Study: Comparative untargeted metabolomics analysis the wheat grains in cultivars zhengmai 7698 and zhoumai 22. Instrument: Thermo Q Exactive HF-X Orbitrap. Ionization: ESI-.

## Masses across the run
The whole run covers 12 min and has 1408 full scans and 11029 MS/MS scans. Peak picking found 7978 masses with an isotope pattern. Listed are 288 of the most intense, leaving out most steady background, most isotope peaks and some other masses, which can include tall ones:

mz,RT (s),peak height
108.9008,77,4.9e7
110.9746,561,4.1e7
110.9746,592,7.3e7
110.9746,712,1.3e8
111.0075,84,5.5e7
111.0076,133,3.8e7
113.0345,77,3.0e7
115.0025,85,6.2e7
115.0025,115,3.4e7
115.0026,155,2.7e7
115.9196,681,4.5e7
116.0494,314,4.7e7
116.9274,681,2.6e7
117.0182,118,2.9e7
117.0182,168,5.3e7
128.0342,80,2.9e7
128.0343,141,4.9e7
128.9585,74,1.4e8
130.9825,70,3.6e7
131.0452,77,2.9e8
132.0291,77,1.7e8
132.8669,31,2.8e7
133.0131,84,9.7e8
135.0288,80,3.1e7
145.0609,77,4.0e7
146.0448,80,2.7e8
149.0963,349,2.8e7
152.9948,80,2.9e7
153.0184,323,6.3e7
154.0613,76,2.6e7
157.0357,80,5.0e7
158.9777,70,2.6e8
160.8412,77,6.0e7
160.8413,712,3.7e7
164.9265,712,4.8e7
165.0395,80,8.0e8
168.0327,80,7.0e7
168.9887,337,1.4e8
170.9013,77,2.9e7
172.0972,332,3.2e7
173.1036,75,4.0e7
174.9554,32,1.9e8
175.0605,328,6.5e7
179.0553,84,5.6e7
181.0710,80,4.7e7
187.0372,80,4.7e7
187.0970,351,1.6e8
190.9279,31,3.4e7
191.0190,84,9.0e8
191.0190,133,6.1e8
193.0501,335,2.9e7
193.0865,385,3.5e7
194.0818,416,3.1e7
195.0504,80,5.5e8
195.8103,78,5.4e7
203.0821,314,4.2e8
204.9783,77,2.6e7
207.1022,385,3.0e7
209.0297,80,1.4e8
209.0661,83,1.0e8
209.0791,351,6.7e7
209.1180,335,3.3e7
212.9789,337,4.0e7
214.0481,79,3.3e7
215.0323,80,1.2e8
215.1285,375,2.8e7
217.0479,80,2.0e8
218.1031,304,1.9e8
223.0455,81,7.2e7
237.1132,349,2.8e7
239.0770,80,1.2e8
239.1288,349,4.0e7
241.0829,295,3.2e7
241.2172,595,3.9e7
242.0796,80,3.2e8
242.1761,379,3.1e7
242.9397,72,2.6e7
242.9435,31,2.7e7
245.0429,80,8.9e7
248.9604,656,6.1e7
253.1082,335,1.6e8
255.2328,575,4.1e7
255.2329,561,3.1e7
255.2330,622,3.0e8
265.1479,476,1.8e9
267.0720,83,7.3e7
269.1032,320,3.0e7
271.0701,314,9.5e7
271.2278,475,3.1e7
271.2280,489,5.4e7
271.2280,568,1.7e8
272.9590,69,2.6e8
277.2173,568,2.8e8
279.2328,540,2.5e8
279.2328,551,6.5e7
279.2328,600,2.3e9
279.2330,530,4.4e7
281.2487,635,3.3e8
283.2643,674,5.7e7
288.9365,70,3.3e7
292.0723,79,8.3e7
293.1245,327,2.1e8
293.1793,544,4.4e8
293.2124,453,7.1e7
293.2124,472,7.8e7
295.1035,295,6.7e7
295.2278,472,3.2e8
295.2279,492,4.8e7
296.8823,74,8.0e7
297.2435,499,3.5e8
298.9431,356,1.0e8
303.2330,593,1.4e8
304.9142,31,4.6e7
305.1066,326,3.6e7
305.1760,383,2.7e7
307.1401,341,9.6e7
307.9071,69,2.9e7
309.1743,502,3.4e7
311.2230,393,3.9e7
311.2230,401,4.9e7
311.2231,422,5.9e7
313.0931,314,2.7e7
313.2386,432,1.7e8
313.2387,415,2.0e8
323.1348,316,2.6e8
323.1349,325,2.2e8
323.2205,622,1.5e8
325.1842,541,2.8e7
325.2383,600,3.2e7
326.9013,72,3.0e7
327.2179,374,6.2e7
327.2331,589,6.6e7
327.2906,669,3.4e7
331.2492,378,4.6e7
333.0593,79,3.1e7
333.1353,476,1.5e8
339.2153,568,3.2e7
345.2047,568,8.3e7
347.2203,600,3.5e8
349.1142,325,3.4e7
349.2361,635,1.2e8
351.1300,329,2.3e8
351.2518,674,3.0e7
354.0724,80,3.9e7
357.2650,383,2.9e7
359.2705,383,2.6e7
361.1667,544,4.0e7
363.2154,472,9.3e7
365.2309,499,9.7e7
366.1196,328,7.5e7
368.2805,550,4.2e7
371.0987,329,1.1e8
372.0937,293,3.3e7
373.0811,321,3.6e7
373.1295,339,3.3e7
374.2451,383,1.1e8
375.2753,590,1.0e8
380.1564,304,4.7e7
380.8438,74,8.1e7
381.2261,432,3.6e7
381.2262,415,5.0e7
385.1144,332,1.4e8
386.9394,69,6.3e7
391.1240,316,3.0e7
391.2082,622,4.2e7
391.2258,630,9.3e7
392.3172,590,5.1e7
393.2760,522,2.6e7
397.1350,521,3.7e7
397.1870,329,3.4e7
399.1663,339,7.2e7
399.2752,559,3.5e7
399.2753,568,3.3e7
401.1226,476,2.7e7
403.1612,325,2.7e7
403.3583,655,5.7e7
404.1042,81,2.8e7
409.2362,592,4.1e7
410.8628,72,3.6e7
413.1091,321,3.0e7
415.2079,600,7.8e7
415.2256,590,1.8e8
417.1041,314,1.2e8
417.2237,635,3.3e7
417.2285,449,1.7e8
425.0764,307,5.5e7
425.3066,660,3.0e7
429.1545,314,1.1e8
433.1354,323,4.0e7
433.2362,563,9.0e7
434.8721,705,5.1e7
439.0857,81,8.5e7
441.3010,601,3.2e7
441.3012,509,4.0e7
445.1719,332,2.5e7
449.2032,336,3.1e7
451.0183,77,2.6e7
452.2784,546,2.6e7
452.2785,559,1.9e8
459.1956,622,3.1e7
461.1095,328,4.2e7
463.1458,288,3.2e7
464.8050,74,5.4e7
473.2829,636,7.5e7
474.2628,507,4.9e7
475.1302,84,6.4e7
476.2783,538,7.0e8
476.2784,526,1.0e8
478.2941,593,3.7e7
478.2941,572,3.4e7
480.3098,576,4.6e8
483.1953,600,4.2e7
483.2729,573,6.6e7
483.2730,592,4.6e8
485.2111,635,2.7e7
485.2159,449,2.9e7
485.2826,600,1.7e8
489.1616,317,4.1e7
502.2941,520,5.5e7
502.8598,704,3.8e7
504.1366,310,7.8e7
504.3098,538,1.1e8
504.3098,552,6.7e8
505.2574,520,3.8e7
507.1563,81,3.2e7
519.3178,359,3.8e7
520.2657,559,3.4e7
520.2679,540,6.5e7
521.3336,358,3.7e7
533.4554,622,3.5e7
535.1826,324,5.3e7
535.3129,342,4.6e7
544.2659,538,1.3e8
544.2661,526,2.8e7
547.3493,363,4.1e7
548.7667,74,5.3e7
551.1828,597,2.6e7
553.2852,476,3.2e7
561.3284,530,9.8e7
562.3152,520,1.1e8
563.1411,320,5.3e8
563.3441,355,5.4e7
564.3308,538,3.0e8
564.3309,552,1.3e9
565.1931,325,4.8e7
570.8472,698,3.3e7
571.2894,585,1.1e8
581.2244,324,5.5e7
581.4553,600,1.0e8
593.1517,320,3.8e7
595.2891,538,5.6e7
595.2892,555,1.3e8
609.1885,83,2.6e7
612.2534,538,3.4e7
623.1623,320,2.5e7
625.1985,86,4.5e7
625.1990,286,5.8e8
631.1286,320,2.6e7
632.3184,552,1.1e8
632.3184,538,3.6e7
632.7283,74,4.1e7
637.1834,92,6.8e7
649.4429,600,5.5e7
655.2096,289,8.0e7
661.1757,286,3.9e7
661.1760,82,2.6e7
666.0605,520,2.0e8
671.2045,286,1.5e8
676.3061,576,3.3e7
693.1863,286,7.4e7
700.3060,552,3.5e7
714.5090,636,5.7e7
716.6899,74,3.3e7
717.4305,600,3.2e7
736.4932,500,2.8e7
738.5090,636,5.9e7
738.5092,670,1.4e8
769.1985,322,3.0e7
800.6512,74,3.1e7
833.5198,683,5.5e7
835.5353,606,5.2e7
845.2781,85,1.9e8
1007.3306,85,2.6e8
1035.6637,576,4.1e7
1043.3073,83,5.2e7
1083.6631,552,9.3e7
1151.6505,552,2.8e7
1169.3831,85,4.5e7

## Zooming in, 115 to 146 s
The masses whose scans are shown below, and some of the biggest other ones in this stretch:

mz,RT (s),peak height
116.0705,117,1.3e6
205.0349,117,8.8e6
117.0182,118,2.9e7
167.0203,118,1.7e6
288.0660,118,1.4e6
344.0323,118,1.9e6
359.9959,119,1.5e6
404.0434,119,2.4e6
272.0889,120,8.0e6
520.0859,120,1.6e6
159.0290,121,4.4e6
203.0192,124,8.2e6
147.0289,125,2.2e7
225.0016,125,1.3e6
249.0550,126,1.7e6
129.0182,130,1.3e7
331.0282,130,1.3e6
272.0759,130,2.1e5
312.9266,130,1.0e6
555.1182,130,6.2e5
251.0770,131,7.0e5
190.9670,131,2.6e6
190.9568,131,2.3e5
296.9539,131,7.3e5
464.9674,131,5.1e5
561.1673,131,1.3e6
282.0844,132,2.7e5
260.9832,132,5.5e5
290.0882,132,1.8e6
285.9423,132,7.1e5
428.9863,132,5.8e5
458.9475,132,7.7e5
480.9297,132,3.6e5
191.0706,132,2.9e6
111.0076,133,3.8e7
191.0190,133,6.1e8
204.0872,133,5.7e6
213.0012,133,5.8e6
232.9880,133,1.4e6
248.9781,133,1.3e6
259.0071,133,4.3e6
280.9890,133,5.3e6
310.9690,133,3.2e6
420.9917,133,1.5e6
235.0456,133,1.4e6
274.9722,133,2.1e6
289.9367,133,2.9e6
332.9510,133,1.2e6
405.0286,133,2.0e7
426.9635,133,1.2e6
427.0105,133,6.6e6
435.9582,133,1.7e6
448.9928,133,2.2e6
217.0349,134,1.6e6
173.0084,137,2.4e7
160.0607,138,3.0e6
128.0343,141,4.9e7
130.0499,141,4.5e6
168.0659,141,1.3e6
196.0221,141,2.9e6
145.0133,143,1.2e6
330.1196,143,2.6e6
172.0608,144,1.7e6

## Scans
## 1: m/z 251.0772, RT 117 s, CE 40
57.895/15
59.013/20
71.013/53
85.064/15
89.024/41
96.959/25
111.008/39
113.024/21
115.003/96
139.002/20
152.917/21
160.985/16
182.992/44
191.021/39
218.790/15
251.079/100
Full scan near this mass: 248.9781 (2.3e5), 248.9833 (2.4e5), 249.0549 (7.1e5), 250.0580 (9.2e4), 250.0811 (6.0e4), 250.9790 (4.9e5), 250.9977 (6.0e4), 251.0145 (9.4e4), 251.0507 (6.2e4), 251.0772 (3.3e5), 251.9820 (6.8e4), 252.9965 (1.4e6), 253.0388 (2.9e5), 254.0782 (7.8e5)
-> Losses from the precursor: C6H10O5 to 89.024, C6H12O6 to 71.013. No confident formula. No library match. The spectrum may be mixed.

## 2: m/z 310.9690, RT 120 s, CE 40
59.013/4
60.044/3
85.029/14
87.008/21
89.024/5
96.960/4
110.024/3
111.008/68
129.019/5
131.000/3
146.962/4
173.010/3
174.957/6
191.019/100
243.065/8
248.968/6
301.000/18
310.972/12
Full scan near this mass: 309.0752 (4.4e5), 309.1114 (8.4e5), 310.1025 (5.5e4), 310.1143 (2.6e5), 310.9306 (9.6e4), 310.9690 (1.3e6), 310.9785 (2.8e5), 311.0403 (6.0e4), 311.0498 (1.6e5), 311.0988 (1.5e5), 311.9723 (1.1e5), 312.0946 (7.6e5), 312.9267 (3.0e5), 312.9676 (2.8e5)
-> No confident formula. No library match.

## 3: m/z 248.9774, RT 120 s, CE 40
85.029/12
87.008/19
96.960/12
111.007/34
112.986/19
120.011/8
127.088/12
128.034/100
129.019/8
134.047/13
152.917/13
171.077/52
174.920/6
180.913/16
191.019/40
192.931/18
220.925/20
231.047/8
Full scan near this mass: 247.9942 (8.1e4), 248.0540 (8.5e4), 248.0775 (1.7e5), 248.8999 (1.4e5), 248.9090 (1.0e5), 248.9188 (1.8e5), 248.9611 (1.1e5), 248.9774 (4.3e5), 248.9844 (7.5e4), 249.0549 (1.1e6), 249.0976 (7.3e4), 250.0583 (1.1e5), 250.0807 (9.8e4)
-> No confident formula. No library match. The spectrum may be mixed.

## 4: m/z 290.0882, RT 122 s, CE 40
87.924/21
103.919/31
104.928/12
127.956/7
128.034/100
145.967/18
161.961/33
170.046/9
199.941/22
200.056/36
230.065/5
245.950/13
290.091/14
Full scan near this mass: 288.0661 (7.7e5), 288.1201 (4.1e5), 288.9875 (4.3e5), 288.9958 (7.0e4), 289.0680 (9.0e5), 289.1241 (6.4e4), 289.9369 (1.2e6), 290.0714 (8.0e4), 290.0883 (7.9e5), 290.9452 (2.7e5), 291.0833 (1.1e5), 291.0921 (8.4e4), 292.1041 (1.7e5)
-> Likely formula C11H17NO8 ([M-H]-, ion C11H16NO8-). The spectrum may be mixed.

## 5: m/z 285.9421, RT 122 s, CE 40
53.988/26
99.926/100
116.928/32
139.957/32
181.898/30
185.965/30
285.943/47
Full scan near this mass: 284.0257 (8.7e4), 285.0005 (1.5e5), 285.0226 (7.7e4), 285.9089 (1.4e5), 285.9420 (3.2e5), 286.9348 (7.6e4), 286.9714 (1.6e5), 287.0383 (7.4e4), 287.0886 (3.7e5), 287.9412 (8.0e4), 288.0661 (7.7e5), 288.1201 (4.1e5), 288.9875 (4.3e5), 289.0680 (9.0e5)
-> Likely inorganic or metal-containing ion.

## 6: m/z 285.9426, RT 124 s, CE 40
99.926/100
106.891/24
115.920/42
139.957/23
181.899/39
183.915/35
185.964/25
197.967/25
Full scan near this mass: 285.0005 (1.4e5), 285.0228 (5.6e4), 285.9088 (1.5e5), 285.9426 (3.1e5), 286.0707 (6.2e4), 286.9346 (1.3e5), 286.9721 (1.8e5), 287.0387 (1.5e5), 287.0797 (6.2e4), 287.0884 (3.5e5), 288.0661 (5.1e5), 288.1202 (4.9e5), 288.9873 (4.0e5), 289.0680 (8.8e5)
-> Likely inorganic or metal-containing ion.

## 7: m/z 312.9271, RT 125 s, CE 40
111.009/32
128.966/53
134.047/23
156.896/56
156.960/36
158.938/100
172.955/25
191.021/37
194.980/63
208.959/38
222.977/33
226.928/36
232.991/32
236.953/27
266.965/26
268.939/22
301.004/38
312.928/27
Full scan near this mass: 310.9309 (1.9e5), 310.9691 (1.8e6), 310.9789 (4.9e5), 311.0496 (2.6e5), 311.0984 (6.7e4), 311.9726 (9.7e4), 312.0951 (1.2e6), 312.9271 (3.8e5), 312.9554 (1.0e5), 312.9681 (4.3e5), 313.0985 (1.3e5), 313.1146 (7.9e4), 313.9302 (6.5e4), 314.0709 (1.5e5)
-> Likely inorganic or metal-containing ion. The spectrum may be mixed.

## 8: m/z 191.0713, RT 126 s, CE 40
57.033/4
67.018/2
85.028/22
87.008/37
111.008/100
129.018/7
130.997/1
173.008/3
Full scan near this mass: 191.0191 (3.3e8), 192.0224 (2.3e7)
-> No confident formula. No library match. The spectrum may be mixed.

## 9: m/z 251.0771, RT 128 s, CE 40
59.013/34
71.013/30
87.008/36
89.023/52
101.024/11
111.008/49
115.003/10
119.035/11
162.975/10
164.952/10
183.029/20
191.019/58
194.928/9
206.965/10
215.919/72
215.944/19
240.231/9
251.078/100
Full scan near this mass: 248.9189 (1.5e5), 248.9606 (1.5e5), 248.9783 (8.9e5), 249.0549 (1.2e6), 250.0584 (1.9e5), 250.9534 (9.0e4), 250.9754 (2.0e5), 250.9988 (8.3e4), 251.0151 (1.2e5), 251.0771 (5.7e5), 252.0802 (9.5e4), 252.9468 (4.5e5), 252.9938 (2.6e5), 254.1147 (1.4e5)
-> Losses from the precursor: C5H8O4 to 119.035, C6H10O5 to 89.023, C6H12O6 to 71.013. No confident formula. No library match.

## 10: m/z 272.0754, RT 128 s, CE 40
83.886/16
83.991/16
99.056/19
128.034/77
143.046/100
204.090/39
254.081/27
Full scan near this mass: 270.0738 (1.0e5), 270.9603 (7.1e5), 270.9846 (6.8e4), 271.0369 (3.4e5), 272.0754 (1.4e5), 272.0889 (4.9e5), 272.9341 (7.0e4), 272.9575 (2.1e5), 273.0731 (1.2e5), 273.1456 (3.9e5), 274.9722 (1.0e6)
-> Tentative composition C9H15NNaO7-. This ion alone may not settle the call. Some main peaks are unassigned, so the spectrum may be mixed. The spectrum may be mixed.

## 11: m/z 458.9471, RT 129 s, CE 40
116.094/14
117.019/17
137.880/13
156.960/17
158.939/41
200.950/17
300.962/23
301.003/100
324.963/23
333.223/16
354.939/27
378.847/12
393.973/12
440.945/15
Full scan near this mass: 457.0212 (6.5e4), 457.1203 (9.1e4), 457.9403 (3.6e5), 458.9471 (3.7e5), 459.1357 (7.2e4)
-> Likely inorganic or metal-containing ion.

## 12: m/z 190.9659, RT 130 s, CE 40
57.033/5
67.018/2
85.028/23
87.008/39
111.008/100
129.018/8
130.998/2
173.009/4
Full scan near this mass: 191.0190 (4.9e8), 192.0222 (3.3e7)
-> Tentative composition C5H3O6S-. A better scan would help confirm this. The spectrum may be mixed.
Peak formulas, by exact mass:
111.008 C5H3O3- (SO3 lost)
87.008 C3H3O3- (C2O3S lost)

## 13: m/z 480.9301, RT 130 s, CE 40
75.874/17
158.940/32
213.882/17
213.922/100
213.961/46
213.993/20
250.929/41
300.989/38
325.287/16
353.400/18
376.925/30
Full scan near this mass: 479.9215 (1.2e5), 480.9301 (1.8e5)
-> Likely inorganic or metal-containing ion.

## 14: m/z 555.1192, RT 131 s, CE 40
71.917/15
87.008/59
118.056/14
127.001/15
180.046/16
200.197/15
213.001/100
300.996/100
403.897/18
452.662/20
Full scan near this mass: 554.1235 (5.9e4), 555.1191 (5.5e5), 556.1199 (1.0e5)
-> Candidate ion formulas, none certain: C31H21F2N2O4S- 0.50. Under C31H21F2N2O4S-: assigned product ions: 213.001 C9H6FO3S-, 180.046 C6H8F2NO3-, 127.001 C6H4FS-, 87.008 C3H3O3-. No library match.

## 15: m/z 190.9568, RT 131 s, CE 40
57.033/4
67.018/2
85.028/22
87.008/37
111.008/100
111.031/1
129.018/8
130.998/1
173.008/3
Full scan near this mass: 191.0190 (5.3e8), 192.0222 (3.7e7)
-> No confident formula. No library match. The spectrum may be mixed.

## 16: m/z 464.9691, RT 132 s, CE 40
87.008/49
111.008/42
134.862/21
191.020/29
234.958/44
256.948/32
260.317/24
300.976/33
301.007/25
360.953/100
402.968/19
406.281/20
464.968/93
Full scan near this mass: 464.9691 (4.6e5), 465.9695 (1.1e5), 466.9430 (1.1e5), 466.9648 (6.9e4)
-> No confident formula. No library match.

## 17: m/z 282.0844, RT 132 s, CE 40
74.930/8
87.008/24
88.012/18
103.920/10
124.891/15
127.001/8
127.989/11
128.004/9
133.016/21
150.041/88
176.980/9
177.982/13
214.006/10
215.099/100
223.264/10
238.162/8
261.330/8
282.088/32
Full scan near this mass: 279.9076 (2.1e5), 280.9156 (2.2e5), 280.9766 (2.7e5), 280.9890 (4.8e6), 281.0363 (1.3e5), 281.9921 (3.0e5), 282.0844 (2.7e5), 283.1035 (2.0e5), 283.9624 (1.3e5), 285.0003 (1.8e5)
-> Likely formula C10H13N5O5 ([M-H]-, ion C10H12N5O5-). Some main peaks are unassigned, so the spectrum may be mixed. The spectrum may be mixed.

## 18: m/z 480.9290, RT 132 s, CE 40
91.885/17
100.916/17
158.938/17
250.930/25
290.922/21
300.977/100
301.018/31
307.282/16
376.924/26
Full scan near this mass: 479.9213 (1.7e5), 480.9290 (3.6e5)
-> Likely inorganic or metal-containing ion.

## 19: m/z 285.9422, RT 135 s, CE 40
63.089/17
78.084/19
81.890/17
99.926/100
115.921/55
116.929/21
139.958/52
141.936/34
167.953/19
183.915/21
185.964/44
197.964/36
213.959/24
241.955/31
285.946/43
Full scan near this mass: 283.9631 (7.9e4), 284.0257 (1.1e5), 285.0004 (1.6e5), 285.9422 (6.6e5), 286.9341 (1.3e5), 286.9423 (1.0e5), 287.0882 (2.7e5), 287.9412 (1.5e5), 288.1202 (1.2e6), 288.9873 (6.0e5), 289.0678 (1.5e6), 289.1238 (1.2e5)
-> Likely inorganic or metal-containing ion.

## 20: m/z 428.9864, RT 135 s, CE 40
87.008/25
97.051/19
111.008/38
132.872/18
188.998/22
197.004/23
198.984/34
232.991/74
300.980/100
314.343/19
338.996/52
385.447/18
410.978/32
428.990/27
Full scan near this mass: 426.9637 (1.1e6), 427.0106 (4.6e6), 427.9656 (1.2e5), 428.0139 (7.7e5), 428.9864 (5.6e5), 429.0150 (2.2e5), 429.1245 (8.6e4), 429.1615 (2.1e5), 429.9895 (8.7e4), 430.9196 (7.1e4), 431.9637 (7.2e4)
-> No confident formula. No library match.

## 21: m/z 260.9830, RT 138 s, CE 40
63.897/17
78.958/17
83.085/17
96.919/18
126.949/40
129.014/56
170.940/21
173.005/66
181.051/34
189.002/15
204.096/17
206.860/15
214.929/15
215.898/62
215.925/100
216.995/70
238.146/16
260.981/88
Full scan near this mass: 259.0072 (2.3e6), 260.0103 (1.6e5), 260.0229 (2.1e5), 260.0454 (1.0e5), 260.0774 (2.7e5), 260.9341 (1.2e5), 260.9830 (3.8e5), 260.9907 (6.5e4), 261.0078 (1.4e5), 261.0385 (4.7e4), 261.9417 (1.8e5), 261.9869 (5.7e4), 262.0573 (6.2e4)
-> Losses from the precursor: C2H7N to 215.925. No confident formula. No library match. The spectrum may be mixed.

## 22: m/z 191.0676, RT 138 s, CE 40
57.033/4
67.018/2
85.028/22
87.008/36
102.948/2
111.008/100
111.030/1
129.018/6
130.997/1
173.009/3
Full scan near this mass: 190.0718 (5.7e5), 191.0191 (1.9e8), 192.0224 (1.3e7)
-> Tentative composition C6H11N2O5-. The spectrum may be mixed.
Peak formulas, by exact mass:
129.018 C5H5O4- (CH6N2O lost)
111.008 C5H3O3-
87.008 C3H3O3- (C3H8N2O2 lost)
85.028 C4H5O2- (C2H6N2O3 lost)
57.033 C3H5O- (C3H6N2O4 lost)

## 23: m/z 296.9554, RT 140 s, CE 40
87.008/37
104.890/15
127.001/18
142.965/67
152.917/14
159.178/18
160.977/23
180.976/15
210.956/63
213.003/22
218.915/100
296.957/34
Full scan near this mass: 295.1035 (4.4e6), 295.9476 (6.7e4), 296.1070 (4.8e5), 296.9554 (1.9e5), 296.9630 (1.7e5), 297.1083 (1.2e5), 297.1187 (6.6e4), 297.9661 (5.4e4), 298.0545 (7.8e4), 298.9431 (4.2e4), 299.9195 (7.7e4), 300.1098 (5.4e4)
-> Likely inorganic or metal-containing ion. The spectrum may be mixed.

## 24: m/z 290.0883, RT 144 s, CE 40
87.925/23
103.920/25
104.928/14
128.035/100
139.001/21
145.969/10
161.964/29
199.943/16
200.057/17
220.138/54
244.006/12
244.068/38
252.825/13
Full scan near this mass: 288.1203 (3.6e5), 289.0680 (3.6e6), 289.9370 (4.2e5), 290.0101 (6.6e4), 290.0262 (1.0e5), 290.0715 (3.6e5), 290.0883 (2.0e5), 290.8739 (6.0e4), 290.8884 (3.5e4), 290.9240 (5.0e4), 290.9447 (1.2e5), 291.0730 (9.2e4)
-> Tentative composition C11H16NO8-. Some main peaks are unassigned, so the spectrum may be mixed. The spectrum may be mixed.

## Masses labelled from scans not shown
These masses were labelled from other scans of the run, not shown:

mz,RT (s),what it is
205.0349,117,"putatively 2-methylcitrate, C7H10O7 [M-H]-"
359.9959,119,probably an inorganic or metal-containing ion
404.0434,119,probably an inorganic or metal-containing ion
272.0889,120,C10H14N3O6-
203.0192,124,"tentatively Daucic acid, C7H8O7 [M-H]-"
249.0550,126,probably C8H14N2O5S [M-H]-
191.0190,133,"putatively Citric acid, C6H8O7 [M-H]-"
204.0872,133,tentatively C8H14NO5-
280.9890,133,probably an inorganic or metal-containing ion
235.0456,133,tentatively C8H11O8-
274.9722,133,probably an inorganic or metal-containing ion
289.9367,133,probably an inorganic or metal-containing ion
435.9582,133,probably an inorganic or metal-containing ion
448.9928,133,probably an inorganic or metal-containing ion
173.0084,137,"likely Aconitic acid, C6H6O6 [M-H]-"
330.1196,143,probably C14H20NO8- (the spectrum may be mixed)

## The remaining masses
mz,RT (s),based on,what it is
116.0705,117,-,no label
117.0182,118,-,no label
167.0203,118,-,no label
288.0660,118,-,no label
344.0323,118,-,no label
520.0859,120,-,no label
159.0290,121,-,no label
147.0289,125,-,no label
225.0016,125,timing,probably [M+Na-2H]- of the molecule that gives 203.0192 (tentatively Daucic acid)
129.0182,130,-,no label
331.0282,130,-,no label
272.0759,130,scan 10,tentatively C9H15NNaO7- (the spectrum may be mixed)
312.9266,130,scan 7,probably an inorganic or metal-containing ion
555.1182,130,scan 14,no label
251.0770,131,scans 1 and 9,no label
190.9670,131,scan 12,tentatively C5H3O6S- (the spectrum may be mixed)
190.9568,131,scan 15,no label
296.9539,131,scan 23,probably an inorganic or metal-containing ion
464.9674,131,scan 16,no label
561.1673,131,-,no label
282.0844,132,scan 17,probably C10H13N5O5 [M-H]- (the spectrum may be mixed)
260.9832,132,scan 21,no label
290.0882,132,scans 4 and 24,probably C11H17NO8 [M-H]- (the spectrum may be mixed)
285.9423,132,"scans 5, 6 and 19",probably an inorganic or metal-containing ion
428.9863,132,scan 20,no label
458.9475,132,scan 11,probably an inorganic or metal-containing ion
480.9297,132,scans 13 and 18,probably an inorganic or metal-containing ion
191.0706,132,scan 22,tentatively C6H11N2O5- (the spectrum may be mixed)
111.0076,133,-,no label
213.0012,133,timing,probably [M+Na-2H]- of the molecule that gives 191.0190 (putatively Citric acid)
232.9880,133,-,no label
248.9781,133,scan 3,no label
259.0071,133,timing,probably [M-H+HCOONa]- of the molecule that gives 191.0190 (putatively Citric acid)
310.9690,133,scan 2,no label
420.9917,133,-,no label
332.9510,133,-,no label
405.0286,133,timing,probably [2M+Na-2H]- of the molecule that gives 191.0190 (putatively Citric acid)
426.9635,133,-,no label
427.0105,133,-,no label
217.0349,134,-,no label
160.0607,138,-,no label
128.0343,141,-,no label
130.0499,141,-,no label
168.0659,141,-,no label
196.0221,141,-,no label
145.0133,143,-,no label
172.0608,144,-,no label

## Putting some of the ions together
- At 124 s, 2 masses probably come from one molecule, tentatively Daucic acid (C7H8O7): 203.0192 [M-H]- and 225.0016 [M+Na-2H]-.
- At 133 s, 4 masses probably come from one molecule, putatively Citric acid (C6H8O7): 191.0190 [M-H]-, 213.0012 [M+Na-2H]-, 259.0071 [M-H+HCOONa]- and 405.0286 [2M+Na-2H]-.